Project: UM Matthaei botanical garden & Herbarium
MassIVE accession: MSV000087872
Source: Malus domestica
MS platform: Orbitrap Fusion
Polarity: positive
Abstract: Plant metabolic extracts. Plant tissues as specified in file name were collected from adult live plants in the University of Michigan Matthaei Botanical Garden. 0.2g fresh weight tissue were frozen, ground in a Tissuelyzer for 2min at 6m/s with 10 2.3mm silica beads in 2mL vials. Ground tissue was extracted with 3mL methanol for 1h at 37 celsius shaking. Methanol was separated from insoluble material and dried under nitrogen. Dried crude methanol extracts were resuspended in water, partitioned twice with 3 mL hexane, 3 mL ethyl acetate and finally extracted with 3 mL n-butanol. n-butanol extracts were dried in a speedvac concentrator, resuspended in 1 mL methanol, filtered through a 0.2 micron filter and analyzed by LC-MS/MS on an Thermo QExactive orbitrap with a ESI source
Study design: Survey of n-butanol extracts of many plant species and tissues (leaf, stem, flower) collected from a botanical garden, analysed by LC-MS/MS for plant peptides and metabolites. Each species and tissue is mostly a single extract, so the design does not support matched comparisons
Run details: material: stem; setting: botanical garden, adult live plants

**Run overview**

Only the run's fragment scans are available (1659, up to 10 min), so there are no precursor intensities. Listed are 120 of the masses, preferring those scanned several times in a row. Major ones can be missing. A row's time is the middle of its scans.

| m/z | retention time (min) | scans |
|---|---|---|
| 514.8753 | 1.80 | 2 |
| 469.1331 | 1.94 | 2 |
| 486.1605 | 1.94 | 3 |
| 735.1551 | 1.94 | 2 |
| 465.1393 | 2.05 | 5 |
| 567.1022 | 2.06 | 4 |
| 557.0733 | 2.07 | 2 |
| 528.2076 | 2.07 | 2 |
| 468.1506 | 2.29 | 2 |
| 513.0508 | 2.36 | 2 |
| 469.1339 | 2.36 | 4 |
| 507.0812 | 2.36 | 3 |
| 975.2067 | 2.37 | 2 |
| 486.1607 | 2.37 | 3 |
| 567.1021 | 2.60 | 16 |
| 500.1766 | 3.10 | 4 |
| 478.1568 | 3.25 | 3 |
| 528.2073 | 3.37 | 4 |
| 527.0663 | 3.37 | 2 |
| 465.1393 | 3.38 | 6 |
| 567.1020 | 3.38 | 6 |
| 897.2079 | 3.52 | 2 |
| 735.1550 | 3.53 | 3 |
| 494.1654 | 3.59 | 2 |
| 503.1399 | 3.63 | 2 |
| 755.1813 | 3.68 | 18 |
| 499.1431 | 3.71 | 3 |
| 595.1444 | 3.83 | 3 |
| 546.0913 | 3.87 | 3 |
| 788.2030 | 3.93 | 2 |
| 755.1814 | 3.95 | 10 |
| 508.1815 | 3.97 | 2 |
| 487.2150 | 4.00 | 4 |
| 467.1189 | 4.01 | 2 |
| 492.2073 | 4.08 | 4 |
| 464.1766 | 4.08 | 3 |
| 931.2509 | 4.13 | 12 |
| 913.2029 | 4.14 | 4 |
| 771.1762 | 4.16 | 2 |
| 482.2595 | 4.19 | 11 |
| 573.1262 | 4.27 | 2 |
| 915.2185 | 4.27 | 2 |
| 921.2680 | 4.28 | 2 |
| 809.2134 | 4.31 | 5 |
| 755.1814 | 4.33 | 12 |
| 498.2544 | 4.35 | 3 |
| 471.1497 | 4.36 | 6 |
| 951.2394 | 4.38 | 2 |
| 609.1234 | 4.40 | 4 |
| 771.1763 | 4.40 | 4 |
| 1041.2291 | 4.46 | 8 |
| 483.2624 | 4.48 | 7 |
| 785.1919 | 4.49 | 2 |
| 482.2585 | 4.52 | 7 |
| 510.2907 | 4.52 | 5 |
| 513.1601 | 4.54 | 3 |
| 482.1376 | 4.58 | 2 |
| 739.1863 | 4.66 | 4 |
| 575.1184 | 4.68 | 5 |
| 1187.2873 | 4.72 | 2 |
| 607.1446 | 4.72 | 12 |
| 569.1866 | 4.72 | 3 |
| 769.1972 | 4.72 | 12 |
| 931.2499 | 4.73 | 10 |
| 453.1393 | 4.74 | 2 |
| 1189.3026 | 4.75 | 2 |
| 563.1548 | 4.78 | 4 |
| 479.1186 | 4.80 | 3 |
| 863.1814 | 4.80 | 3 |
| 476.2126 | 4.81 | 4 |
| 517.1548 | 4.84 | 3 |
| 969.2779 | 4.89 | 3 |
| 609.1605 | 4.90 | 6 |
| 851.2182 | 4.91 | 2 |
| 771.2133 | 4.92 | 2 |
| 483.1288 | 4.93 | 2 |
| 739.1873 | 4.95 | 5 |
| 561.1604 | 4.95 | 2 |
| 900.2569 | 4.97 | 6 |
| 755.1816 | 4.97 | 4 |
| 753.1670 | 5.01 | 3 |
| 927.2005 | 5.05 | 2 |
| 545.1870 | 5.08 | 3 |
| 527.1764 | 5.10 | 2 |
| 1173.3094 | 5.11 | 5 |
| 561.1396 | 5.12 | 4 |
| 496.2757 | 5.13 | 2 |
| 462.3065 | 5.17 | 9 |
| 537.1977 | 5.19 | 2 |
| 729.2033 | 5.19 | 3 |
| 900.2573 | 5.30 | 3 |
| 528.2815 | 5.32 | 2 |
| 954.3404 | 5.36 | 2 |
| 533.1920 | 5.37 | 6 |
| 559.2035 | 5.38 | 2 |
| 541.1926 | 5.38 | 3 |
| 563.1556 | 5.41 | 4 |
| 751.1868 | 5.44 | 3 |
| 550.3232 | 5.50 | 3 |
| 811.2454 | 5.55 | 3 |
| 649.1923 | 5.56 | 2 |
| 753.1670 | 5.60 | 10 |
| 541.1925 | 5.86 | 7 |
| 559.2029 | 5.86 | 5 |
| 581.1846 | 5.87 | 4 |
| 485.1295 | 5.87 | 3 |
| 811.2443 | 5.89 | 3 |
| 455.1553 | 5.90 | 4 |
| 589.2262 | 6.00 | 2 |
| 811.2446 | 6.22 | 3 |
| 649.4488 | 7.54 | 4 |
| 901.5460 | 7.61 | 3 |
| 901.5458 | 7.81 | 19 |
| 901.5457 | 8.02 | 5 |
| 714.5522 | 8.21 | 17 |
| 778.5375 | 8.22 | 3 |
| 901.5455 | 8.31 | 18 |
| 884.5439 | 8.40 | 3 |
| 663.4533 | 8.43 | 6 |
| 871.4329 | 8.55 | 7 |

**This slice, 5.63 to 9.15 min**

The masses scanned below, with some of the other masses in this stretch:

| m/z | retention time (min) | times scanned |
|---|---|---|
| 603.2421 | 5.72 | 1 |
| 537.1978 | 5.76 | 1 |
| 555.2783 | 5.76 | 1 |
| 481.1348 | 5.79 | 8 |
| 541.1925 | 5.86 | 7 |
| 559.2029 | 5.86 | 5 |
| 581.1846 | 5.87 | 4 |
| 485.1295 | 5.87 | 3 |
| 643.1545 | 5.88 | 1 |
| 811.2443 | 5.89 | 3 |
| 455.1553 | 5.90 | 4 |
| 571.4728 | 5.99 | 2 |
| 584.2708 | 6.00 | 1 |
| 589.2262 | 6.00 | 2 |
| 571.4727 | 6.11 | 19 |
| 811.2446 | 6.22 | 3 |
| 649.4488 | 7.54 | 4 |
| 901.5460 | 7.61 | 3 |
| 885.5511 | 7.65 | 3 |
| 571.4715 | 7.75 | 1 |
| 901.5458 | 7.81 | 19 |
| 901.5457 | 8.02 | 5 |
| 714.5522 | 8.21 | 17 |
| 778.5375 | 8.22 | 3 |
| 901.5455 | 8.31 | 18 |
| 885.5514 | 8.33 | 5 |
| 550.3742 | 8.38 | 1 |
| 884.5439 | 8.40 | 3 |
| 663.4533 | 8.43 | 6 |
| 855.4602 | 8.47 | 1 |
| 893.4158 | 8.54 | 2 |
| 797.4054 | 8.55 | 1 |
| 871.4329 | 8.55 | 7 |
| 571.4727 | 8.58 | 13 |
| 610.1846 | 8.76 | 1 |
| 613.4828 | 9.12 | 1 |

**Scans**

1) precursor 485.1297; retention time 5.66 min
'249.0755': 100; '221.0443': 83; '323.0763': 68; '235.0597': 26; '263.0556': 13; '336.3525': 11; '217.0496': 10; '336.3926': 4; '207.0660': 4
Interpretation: Ion formula C21H25O13+; adduct and structure open.
Annotated peaks: 323.0763 C15H15O8+ loss of C6H10O5 | 263.0556 C13H11O6+ | 249.0755 C13H13O5+ | 235.0597 C12H11O5+ | 221.0443 C11H9O5+ | 217.0496 C12H9O4+ | 207.0660 C11H11O4+

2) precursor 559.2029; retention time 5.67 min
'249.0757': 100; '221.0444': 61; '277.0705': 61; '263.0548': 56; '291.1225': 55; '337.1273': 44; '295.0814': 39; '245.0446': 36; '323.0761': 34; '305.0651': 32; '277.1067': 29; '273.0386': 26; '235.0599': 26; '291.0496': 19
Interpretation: Ion formula probably C25H35O14+.
Annotated peaks: 337.1273 C17H21O7+ | 323.0761 C15H15O8+ | 305.0651 C15H13O7+ | 295.0814 C14H15O7+ | 291.1225 C16H19O5+ | 291.0496 C14H11O7+ | 277.1067 C15H17O5+ | 277.0705 C14H13O6+ | 273.0386 C14H9O6+ | 263.0548 C13H11O6+ | 249.0757 C13H13O5+ | 245.0446 C13H9O5+ | 235.0599 C12H11O5+ | 221.0444 C11H9O5+

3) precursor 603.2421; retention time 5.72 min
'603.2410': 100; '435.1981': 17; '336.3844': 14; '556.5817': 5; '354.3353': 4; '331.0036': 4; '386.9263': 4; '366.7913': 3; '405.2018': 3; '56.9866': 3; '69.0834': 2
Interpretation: Ion formula probably C29H40NaO12+.

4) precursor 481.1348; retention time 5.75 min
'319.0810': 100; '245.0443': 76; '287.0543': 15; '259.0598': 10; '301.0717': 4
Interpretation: Likely formula C22H24O12 ([M+H]+, ion C22H25O12+).
Annotated peaks: 319.0810 C16H15O7+ loss of C6H10O5 | 301.0717 C16H13O6+ loss of C6H12O6 | 287.0543 C15H11O6+ loss of C7H14O6 | 259.0598 C14H11O5+ | 245.0443 C13H9O5+

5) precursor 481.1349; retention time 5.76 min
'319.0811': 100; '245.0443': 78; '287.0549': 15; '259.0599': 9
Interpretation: Likely formula C22H24O12 ([M+H]+, ion C22H25O12+).
Annotated peaks: 319.0811 C16H15O7+ loss of C6H10O5 | 287.0549 C15H11O6+ loss of C7H14O6 | 259.0599 C14H11O5+ | 245.0443 C13H9O5+

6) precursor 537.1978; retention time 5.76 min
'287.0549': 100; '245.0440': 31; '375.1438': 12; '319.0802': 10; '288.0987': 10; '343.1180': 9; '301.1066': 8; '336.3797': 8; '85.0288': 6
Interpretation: Mass differences fit C6H10O5 to 375.1438. Tentative formulas, best first: C26H33O12+ 0.87. Under C26H33O12+: fragments: 375.1438 C20H23O7+, 343.1180 C19H19O6+, 319.0802 C16H15O7+, 301.1066 C17H17O5+, 287.0549 C15H11O6+, 245.0440 C13H9O5+, 85.0288 C4H5O2+. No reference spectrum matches.

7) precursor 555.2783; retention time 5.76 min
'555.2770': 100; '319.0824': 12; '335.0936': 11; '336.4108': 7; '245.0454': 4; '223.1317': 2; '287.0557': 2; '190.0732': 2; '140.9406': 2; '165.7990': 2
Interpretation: Ion formula C26H44NaO11+; adduct and structure open. A better scan would help confirm this.

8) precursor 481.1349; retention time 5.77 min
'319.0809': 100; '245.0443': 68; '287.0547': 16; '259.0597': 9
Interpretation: Likely formula C22H24O12 ([M+H]+, ion C22H25O12+).
Annotated peaks: 319.0809 C16H15O7+ loss of C6H10O5 | 287.0547 C15H11O6+ loss of C7H14O6 | 259.0597 C14H11O5+ | 245.0443 C13H9O5+

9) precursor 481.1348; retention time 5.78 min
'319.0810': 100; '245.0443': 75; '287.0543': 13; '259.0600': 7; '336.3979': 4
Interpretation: Likely formula C22H24O12 ([M+H]+, ion C22H25O12+).
Annotated peaks: 319.0810 C16H15O7+ loss of C6H10O5 | 287.0543 C15H11O6+ loss of C7H14O6 | 259.0600 C14H11O5+ | 245.0443 C13H9O5+

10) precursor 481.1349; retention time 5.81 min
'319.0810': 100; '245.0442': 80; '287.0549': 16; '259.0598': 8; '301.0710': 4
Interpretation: Likely formula C22H24O12 ([M+H]+, ion C22H25O12+).
Annotated peaks: 319.0810 C16H15O7+ loss of C6H10O5 | 301.0710 C16H13O6+ loss of C6H12O6 | 287.0549 C15H11O6+ loss of C7H14O6 | 259.0598 C14H11O5+ | 245.0442 C13H9O5+

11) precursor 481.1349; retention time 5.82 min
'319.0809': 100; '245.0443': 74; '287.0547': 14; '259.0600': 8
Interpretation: Likely formula C22H24O12 ([M+H]+, ion C22H25O12+).
Annotated peaks: 319.0809 C16H15O7+ loss of C6H10O5 | 287.0547 C15H11O6+ loss of C7H14O6 | 259.0600 C14H11O5+ | 245.0443 C13H9O5+

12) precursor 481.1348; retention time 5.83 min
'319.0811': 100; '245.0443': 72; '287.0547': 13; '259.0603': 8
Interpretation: Likely formula C22H24O12 ([M+H]+, ion C22H25O12+).
Annotated peaks: 319.0811 C16H15O7+ loss of C6H10O5 | 287.0547 C15H11O6+ loss of C7H14O6 | 259.0603 C14H11O5+ | 245.0443 C13H9O5+

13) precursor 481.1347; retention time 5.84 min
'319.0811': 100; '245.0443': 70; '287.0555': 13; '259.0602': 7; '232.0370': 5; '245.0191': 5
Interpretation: Likely formula C22H24O12 ([M+H]+, ion C22H25O12+).
Annotated peaks: 319.0811 C16H15O7+ loss of C6H10O5 | 287.0555 C15H11O6+ loss of C7H14O6 | 259.0602 C14H11O5+ | 245.0443 C13H9O5+

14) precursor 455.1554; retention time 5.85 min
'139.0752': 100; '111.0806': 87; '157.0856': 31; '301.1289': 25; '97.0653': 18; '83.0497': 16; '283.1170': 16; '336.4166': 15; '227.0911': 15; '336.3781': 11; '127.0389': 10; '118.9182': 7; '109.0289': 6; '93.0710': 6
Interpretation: Ion formula probably C21H27O11+.
Annotated peaks: 301.1289 C14H21O7+ loss of C7H6O4 | 283.1170 C14H19O6+ loss of C7H8O5 | 227.0911 C11H15O5+ | 157.0856 C8H13O3+ | 139.0752 C8H11O2+ | 127.0389 C6H7O3+ | 111.0806 C7H11O+ | 109.0289 C6H5O2+ | 97.0653 C6H9O+ | 83.0497 C5H7O+

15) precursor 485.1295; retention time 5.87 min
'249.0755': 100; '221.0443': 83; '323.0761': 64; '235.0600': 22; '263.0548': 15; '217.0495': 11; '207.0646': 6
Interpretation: Likely formula C21H24O13 ([M+H]+, ion C21H25O13+).
Annotated peaks: 323.0761 C15H15O8+ loss of C6H10O5 | 263.0548 C13H11O6+ | 249.0755 C13H13O5+ | 235.0600 C12H11O5+ | 221.0443 C11H9O5+ | 217.0495 C12H9O4+ | 207.0646 C11H11O4+

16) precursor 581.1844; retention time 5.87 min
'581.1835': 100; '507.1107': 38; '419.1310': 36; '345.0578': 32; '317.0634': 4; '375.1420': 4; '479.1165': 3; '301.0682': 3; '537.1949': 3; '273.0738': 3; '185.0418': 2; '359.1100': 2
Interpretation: Likely formula C25H34O14 ([M+Na]+, ion C25H34NaO14+).
Annotated peaks: 581.1835 C25H34NaO14+ precursor | 537.1949 C24H34NaO12+ loss of CO2 | 507.1107 C21H24NaO13+ loss of C4H10O | 419.1310 C19H24NaO9+ loss of C6H10O5 | 375.1420 C18H24NaO7+ | 359.1100 C17H20NaO7+ | 345.0578 C15H14NaO8+ | 317.0634 C14H14NaO7+ | 301.0682 C14H14NaO6+ | 273.0738 C13H14NaO5+ | 185.0418 C6H10NaO5+

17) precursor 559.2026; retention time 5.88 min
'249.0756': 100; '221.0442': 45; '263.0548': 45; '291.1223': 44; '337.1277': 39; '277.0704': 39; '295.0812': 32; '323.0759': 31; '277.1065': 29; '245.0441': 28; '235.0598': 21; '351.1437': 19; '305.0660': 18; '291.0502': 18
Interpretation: Elutes with scan 16, and together they fit one molecule, C25H34O14, as [M+Na]+ there and [M+H]+ here. That would make the ion C25H35O14+.
Annotated peaks: 351.1437 C18H23O7+ | 337.1277 C17H21O7+ | 323.0759 C15H15O8+ | 305.0660 C15H13O7+ | 295.0812 C14H15O7+ | 291.1223 C16H19O5+ | 291.0502 C14H11O7+ | 277.1065 C15H17O5+ | 277.0704 C14H13O6+ | 263.0548 C13H11O6+ | 249.0756 C13H13O5+ | 245.0441 C13H9O5+ | 235.0598 C12H11O5+ | 221.0442 C11H9O5+

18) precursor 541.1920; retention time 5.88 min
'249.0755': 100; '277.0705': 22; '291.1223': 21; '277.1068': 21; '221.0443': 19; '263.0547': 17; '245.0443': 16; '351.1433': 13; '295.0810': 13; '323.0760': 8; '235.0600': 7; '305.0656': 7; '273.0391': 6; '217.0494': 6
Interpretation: Ion formula probably C25H33O13+.
Annotated peaks: 351.1433 C18H23O7+ loss of C7H10O6 | 323.0760 C15H15O8+ | 305.0656 C15H13O7+ | 295.0810 C14H15O7+ | 291.1223 C16H19O5+ | 277.1068 C15H17O5+ | 277.0705 C14H13O6+ | 273.0391 C14H9O6+ | 263.0547 C13H11O6+ | 249.0755 C13H13O5+ | 245.0443 C13H9O5+ | 235.0600 C12H11O5+ | 221.0443 C11H9O5+ | 217.0494 C12H9O4+

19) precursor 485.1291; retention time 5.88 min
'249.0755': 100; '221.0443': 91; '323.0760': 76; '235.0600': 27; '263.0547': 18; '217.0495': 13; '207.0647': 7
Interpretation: Ion formula C21H25O13+; adduct and structure open.
Annotated peaks: 323.0760 C15H15O8+ loss of C6H10O5 | 263.0547 C13H11O6+ | 249.0755 C13H13O5+ | 235.0600 C12H11O5+ | 221.0443 C11H9O5+ | 217.0495 C12H9O4+ | 207.0647 C11H11O4+

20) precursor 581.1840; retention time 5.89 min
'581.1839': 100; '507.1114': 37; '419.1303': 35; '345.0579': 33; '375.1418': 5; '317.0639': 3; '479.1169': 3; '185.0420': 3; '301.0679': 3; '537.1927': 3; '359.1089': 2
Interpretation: Likely formula C25H34O14 ([M+Na]+, ion C25H34NaO14+).
Annotated peaks: 581.1839 C25H34NaO14+ precursor | 537.1927 C24H34NaO12+ loss of CO2 | 507.1114 C21H24NaO13+ loss of C4H10O | 419.1303 C19H24NaO9+ loss of C6H10O5 | 375.1418 C18H24NaO7+ | 359.1089 C17H20NaO7+ | 345.0579 C15H14NaO8+ | 317.0639 C14H14NaO7+ | 301.0679 C14H14NaO6+ | 185.0420 C6H10NaO5+

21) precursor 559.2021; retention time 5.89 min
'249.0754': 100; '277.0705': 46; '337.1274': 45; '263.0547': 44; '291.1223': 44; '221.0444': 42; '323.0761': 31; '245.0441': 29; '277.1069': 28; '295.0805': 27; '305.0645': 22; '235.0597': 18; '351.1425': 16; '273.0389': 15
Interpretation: Appears at about the same time as scan 16, and together they fit one molecule, C25H34O14, as [M+Na]+ there and [M+H]+ here. The ion is then C25H35O14+.
Annotated peaks: 351.1425 C18H23O7+ | 337.1274 C17H21O7+ | 323.0761 C15H15O8+ | 305.0645 C15H13O7+ | 295.0805 C14H15O7+ | 291.1223 C16H19O5+ | 277.1069 C15H17O5+ | 277.0705 C14H13O6+ | 273.0389 C14H9O6+ | 263.0547 C13H11O6+ | 249.0754 C13H13O5+ | 245.0441 C13H9O5+ | 235.0597 C12H11O5+ | 221.0444 C11H9O5+

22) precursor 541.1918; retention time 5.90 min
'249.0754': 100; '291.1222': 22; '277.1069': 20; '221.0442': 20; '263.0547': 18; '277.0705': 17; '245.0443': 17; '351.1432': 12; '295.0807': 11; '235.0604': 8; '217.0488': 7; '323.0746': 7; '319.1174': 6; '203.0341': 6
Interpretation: Ion formula probably C25H33O13+.
Annotated peaks: 351.1432 C18H23O7+ loss of C7H10O6 | 319.1174 C17H19O6+ | 295.0807 C14H15O7+ | 291.1222 C16H19O5+ | 277.1069 C15H17O5+ | 277.0705 C14H13O6+ | 263.0547 C13H11O6+ | 249.0754 C13H13O5+ | 245.0443 C13H9O5+ | 235.0604 C12H11O5+ | 221.0442 C11H9O5+ | 217.0488 C12H9O4+ | 203.0341 C11H7O4+

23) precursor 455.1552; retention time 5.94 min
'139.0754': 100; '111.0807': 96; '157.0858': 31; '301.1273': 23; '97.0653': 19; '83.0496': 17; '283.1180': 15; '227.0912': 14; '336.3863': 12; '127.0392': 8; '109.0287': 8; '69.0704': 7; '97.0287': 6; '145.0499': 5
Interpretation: Ion formula probably C21H27O11+.
Annotated peaks: 301.1273 C14H21O7+ loss of C7H6O4 | 283.1180 C14H19O6+ loss of C7H8O5 | 227.0912 C11H15O5+ | 157.0858 C8H13O3+ | 145.0499 C6H9O4+ | 139.0754 C8H11O2+ | 127.0392 C6H7O3+ | 111.0807 C7H11O+ | 109.0287 C6H5O2+ | 97.0653 C6H9O+ | 97.0287 C5H5O2+ | 83.0496 C5H7O+ | 69.0704 C5H9+

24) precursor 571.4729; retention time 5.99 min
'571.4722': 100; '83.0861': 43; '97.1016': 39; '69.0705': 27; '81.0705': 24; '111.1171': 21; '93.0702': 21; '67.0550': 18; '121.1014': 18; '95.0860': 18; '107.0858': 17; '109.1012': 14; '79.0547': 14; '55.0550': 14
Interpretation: Ion formula C37H63O4+; adduct and structure open. Likely class: Glycerolipids.
Annotated peaks: 571.4722 C37H63O4+ precursor | 121.1014 C9H13+ | 111.1171 C8H15+ | 109.1012 C8H13+ | 107.0858 C8H11+ | 97.1016 C7H13+ | 95.0860 C7H11+ | 93.0702 C7H9+ | 83.0861 C6H11+ | 81.0705 C6H9+ | 79.0547 C6H7+ | 69.0705 C5H9+ | 67.0550 C5H7+ | 55.0550 C4H7+

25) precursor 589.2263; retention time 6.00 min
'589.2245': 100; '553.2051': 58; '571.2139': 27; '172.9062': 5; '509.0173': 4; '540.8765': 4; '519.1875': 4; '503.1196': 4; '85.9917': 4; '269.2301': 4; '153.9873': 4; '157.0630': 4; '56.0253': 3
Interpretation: Ion formula probably C28H38NaO12+.
Annotated peaks: 589.2245 C28H38NaO12+ precursor | 571.2139 C28H36NaO11+ loss of H2O | 519.1875 C26H31O11+ | 157.0630 C9H10NaO+

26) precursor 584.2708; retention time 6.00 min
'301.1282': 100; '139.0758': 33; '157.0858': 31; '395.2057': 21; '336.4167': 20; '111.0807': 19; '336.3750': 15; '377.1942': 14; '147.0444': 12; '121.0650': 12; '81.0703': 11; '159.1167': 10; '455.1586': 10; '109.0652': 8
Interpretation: Ion formula probably C28H42NO12+. Another ion of the same compound would help confirm this.
Annotated peaks: 395.2057 C21H31O7+ loss of C7H11NO5 | 377.1942 C21H29O6+ | 301.1282 C14H21O7+ | 159.1167 C12H15+ | 157.0858 C8H13O3+ | 147.0444 C9H7O2+ | 139.0758 C8H11O2+ | 121.0650 C8H9O+ | 111.0807 C7H11O+ | 109.0652 C7H9O+ | 81.0703 C6H9+

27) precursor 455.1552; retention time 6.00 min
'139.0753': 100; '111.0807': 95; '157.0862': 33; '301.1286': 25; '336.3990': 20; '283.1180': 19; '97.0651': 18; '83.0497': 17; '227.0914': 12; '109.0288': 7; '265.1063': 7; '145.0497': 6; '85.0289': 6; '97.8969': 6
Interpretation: Ion formula probably C21H27O11+.
Annotated peaks: 301.1286 C14H21O7+ loss of C7H6O4 | 283.1180 C14H19O6+ loss of C7H8O5 | 265.1063 C14H17O5+ loss of C7H10O6 | 227.0914 C11H15O5+ | 157.0862 C8H13O3+ | 145.0497 C6H9O4+ | 139.0753 C8H11O2+ | 111.0807 C7H11O+ | 109.0288 C6H5O2+ | 97.0651 C6H9O+ | 85.0289 C4H5O2+ | 83.0497 C5H7O+

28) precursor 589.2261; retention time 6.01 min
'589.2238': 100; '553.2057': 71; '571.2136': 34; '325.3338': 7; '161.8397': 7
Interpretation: Ion formula C28H38NaO12+; adduct and structure open.
Annotated peaks: 589.2238 C28H38NaO12+ precursor | 571.2136 C28H36NaO11+ loss of H2O

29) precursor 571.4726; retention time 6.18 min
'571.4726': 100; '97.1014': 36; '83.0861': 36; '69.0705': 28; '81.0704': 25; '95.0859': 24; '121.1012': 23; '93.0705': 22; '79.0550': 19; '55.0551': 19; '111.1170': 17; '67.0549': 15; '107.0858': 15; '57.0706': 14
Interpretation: Ion formula C37H63O4+; adduct and structure open. Likely class: Glycerolipids.
Annotated peaks: 571.4726 C37H63O4+ precursor | 121.1012 C9H13+ | 111.1170 C8H15+ | 107.0858 C8H11+ | 97.1014 C7H13+ | 95.0859 C7H11+ | 93.0705 C7H9+ | 83.0861 C6H11+ | 81.0704 C6H9+ | 79.0550 C6H7+ | 69.0705 C5H9+ | 67.0549 C5H7+ | 57.0706 C4H9+ | 55.0551 C4H7+

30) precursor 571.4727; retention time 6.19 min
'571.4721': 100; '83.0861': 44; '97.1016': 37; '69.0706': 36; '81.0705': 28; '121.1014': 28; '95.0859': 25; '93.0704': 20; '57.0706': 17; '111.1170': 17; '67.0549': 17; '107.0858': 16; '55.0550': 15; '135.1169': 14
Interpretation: Ion formula C37H63O4+; adduct and structure open. Likely class: Glycerolipids.
Annotated peaks: 571.4721 C37H63O4+ precursor | 135.1169 C10H15+ | 121.1014 C9H13+ | 111.1170 C8H15+ | 107.0858 C8H11+ | 97.1016 C7H13+ | 95.0859 C7H11+ | 93.0704 C7H9+ | 83.0861 C6H11+ | 81.0705 C6H9+ | 69.0706 C5H9+ | 67.0549 C5H7+ | 57.0706 C4H9+ | 55.0550 C4H7+

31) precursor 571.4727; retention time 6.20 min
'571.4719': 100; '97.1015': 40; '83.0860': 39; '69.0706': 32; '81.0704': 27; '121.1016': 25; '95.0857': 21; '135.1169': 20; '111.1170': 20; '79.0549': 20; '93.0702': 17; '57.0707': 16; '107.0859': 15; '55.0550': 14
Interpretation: Ion formula C37H63O4+; adduct and structure open. Likely class: Glycerolipids.
Annotated peaks: 571.4719 C37H63O4+ precursor | 135.1169 C10H15+ | 121.1016 C9H13+ | 111.1170 C8H15+ | 107.0859 C8H11+ | 97.1015 C7H13+ | 95.0857 C7H11+ | 93.0702 C7H9+ | 83.0860 C6H11+ | 81.0704 C6H9+ | 79.0549 C6H7+ | 69.0706 C5H9+ | 57.0707 C4H9+ | 55.0550 C4H7+

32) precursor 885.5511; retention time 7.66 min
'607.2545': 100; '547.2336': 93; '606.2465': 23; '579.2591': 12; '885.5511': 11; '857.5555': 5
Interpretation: [M+H]+ of C55H72N4O6; a weak lead is Pheophytin-b, C=Cc1c(C)c2cc3nc(c4c5[nH]c(cc6nc(cc1[nH]2)C(C=O)=C6CC)c(C)c5C(=O)C4C(=O)OC)C(CCC(=O)OCC=C(C)CCCC(C)CCCC(C)CCCC(C)C)C3C or something close to it. Likely class: Tetrapyrroles and derivatives.
Annotated peaks: 885.5511 C55H73N4O6+ precursor | 857.5555 C54H73N4O5+ loss of CO | 607.2545 C35H35N4O6+ | 606.2465 C35H34N4O6+• | 579.2591 C34H35N4O5+ | 547.2336 C33H31N4O4+

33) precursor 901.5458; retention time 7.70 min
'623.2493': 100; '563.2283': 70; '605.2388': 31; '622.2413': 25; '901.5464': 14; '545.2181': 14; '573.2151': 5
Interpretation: [M+H]+ of C55H72N4O7; a weak lead is C=CC1=C(C)C2=NC1=CC1=NC(=C(CC)C1=CO)C=c1[nH]c3c(c1C)C(=O)C(O)(C(=O)OC)C=3C1=NC(=C2)C(C)C1CCC(=O)OCC=C(C)CCCC(C)CCCC(C)CCCC(C)C or something close to it.
Annotated peaks: 901.5464 C55H73N4O7+ precursor | 623.2493 C35H35N4O7+ | 622.2413 C35H34N4O7+• | 605.2388 C35H33N4O6+ | 573.2151 C34H29N4O5+ | 563.2283 C33H31N4O5+ | 545.2181 C33H29N4O4+

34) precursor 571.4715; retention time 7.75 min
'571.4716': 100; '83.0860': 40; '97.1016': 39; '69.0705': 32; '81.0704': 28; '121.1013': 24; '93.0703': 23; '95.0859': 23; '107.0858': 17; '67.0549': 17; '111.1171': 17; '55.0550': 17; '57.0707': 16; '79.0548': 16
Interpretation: Ion formula probably C37H63O4+.
Annotated peaks: 571.4716 C37H63O4+ precursor | 121.1013 C9H13+ | 111.1171 C8H15+ | 107.0858 C8H11+ | 97.1016 C7H13+ | 95.0859 C7H11+ | 93.0703 C7H9+ | 83.0860 C6H11+ | 81.0704 C6H9+ | 79.0548 C6H7+ | 69.0705 C5H9+ | 67.0549 C5H7+ | 57.0707 C4H9+ | 55.0550 C4H7+

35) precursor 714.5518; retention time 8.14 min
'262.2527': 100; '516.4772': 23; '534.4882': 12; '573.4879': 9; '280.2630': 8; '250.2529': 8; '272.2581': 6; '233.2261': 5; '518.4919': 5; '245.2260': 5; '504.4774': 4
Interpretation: A weak lead: HexCer 34:2;O3, C40H75NO9, [M+H]+.
Annotated peaks: 573.4879 C37H65O4+ | 534.4882 C34H64NO3+ loss of C6H12O6 | 518.4919 C34H64NO2+ loss of C6H12O7 | 516.4772 C34H62NO2+ loss of C6H14O7 | 504.4774 C33H62NO2+ | 280.2630 C18H34NO+ | 272.2581 C16H34NO2+ | 262.2527 C18H32N+ | 250.2529 C17H32N+ | 245.2260 C18H29+ | 233.2261 C17H29+

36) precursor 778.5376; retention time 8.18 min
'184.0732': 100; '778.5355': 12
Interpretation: Likely formula C44H76NO8P ([M+H]+, ion C44H77NO8P+). Likely class: Glycerophospholipids.
Annotated peaks: 778.5355 C44H77NO8P+ precursor | 184.0732 C5H15NO4P+

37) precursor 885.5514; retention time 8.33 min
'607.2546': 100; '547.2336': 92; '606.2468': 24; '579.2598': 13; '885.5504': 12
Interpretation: [M+H]+ of C55H72N4O6; a weak lead is Pheophytin-b, C=Cc1c(C)c2cc3nc(c4c5[nH]c(cc6nc(cc1[nH]2)C(C=O)=C6CC)c(C)c5C(=O)C4C(=O)OC)C(CCC(=O)OCC=C(C)CCCC(C)CCCC(C)CCCC(C)C)C3C or something close to it. Likely class: Tetrapyrroles and derivatives.
Annotated peaks: 885.5504 C55H73N4O6+ precursor | 607.2546 C35H35N4O6+ | 606.2468 C35H34N4O6+• | 579.2598 C34H35N4O5+ | 547.2336 C33H31N4O4+

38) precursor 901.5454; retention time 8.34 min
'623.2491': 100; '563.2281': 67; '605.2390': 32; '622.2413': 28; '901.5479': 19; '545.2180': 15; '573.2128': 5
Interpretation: [M+H]+ of C55H72N4O7; a weak lead is C=CC1=C(C)C2=NC1=CC1=NC(=C(CC)C1=CO)C=c1[nH]c3c(c1C)C(=O)C(O)(C(=O)OC)C=3C1=NC(=C2)C(C)C1CCC(=O)OCC=C(C)CCCC(C)CCCC(C)CCCC(C)C or something close to it.
Annotated peaks: 901.5479 C55H73N4O7+ precursor | 623.2491 C35H35N4O7+ | 622.2413 C35H34N4O7+• | 605.2390 C35H33N4O6+ | 573.2128 C34H29N4O5+ | 563.2281 C33H31N4O5+ | 545.2180 C33H29N4O4+

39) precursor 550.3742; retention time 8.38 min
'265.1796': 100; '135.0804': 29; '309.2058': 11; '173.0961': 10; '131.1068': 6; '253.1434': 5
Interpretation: Tentatively CCCCOCCOCC(O)COc1ccc(C(C)(C)c2ccc(OCC(O)COCCCC)cc2)cc1 (C31H48O7, [M+NH4]+). Likely class: Benzene and substituted derivatives.
Annotated peaks: 309.2058 C18H29O4+ | 265.1796 C16H25O3+ | 253.1434 C14H21O4+ | 173.0961 C12H13O+ | 135.0804 C9H11O+ | 131.1068 C7H15O2+
Structure candidates for C31H48O7 [M+NH4]+, most likely first: CCCCOCCOCC(O)COc1ccc(C(C)(C)c2ccc(OCC(O)COCCCC)cc2)cc1, p=0.65 | CC(C)COCCOCC(O)COc1ccc(C(C)(C)c2ccc(OCC(O)COCC(C)C)cc2)cc1 (in silico), p=0.03 | something else, p=0.32

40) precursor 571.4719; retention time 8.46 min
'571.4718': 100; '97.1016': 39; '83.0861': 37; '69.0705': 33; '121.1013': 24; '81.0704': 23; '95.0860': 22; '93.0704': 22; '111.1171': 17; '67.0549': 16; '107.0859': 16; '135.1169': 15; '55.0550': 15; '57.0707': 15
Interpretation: Ion formula probably C37H63O4+.
Annotated peaks: 571.4718 C37H63O4+ precursor | 135.1169 C10H15+ | 121.1013 C9H13+ | 111.1171 C8H15+ | 107.0859 C8H11+ | 97.1016 C7H13+ | 95.0860 C7H11+ | 93.0704 C7H9+ | 83.0861 C6H11+ | 81.0704 C6H9+ | 69.0705 C5H9+ | 67.0549 C5H7+ | 57.0707 C4H9+ | 55.0550 C4H7+

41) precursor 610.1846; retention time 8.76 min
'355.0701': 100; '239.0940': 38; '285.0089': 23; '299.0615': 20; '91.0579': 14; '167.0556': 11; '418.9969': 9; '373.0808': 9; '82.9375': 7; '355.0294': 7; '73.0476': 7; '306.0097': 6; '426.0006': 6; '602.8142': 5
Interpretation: Reads as siloxane background ion. A better scan would help confirm this.

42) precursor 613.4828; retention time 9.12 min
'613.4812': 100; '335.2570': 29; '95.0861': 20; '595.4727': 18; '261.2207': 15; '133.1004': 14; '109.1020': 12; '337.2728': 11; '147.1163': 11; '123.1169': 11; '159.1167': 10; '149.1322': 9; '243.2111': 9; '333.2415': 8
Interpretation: Likely formula C39H64O5 ([M+H]+, ion C39H65O5+). Likely class: Glycerolipids.
Annotated peaks: 613.4812 C39H65O5+ precursor | 595.4727 C39H63O4+ loss of H2O | 337.2728 C21H37O3+ | 335.2570 C21H35O3+ | 333.2415 C21H33O3+ | 261.2207 C18H29O+ | 243.2111 C18H27+ | 159.1167 C12H15+ | 149.1322 C11H17+ | 147.1163 C11H15+ | 133.1004 C10H13+ | 123.1169 C9H15+ | 109.1020 C8H13+ | 95.0861 C7H11+

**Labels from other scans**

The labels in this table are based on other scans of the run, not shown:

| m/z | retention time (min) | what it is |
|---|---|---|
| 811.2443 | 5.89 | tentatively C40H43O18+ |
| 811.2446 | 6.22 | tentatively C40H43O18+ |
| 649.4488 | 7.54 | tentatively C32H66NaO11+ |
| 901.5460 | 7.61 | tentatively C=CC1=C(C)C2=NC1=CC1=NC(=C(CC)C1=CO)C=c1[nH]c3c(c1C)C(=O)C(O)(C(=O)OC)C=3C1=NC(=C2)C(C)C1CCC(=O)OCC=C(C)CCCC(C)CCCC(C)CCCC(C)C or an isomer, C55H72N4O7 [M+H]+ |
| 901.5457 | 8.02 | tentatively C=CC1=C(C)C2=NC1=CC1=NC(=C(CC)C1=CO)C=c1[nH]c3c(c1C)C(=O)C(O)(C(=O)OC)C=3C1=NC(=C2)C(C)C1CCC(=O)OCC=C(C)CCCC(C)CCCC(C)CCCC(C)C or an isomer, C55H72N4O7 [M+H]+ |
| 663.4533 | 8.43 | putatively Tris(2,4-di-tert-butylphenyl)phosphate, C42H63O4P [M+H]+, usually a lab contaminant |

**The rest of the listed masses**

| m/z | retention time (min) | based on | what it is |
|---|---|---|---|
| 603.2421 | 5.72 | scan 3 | tentatively C29H40NaO12+ |
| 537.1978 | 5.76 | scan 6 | unlabelled |
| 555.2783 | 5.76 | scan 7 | probably C26H44NaO11+ |
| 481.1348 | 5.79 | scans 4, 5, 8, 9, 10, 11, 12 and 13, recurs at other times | probably C22H24O12 [M+H]+ (perhaps background, or a peak's tail) |
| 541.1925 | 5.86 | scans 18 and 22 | tentatively C25H33O13+ |
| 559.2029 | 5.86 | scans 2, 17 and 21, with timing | probably [M+H]+ of the molecule that gives 581.1846 (C25H34O14) |
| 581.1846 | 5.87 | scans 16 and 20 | probably C25H34O14 [M+Na]+ |
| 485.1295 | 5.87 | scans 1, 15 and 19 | probably C21H24O13 [M+H]+ |
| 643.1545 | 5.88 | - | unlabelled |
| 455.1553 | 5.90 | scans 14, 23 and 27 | tentatively C21H27O11+ |
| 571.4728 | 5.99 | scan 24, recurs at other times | C37H63O4+ (perhaps background, or a peak's tail) |
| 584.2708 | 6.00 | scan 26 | tentatively C28H42NO12+ |
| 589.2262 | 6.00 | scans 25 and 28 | tentatively C28H38NaO12+ |
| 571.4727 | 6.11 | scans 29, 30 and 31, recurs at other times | C37H63O4+ (perhaps background, or a peak's tail) |
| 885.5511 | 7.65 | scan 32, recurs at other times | tentatively Pheophytin-b or an isomer, C55H72N4O6 [M+H]+ (perhaps background, or a peak's tail) |
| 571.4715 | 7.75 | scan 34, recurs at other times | tentatively C37H63O4+ (perhaps background, or a peak's tail) |
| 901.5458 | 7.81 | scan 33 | tentatively C=CC1=C(C)C2=NC1=CC1=NC(=C(CC)C1=CO)C=c1[nH]c3c(c1C)C(=O)C(O)(C(=O)OC)C=3C1=NC(=C2)C(C)C1CCC(=O)OCC=C(C)CCCC(C)CCCC(C)CCCC(C)C or an isomer, C55H72N4O7 [M+H]+ |
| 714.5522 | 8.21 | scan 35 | tentatively HexCer 34:2;O3, C40H75NO9 [M+H]+ |
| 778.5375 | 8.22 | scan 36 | probably C44H76NO8P [M+H]+ |
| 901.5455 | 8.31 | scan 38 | tentatively C=CC1=C(C)C2=NC1=CC1=NC(=C(CC)C1=CO)C=c1[nH]c3c(c1C)C(=O)C(O)(C(=O)OC)C=3C1=NC(=C2)C(C)C1CCC(=O)OCC=C(C)CCCC(C)CCCC(C)CCCC(C)C or an isomer, C55H72N4O7 [M+H]+ |
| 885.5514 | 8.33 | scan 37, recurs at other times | tentatively Pheophytin-b or an isomer, C55H72N4O6 [M+H]+ (perhaps background, or a peak's tail) |
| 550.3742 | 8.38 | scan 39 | tentatively CCCCOCCOCC(O)COc1ccc(C(C)(C)c2ccc(OCC(O)COCCCC)cc2)cc1, C31H48O7 [M+NH4]+, usually a lab contaminant |
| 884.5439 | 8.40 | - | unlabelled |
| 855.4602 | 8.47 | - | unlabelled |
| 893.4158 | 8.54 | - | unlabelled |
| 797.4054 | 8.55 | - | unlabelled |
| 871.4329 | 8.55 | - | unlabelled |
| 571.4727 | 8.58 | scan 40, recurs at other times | tentatively C37H63O4+ (perhaps background, or a peak's tail) |
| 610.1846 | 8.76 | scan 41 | probably a siloxane background ion |
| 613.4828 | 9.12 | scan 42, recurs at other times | probably C39H64O5 [M+H]+ (perhaps background, or a peak's tail) |

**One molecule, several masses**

- At 5.87 min, 2 masses probably come from one molecule, C25H34O14: 581.1846 [M+Na]+ and 559.2029 [M+H]+.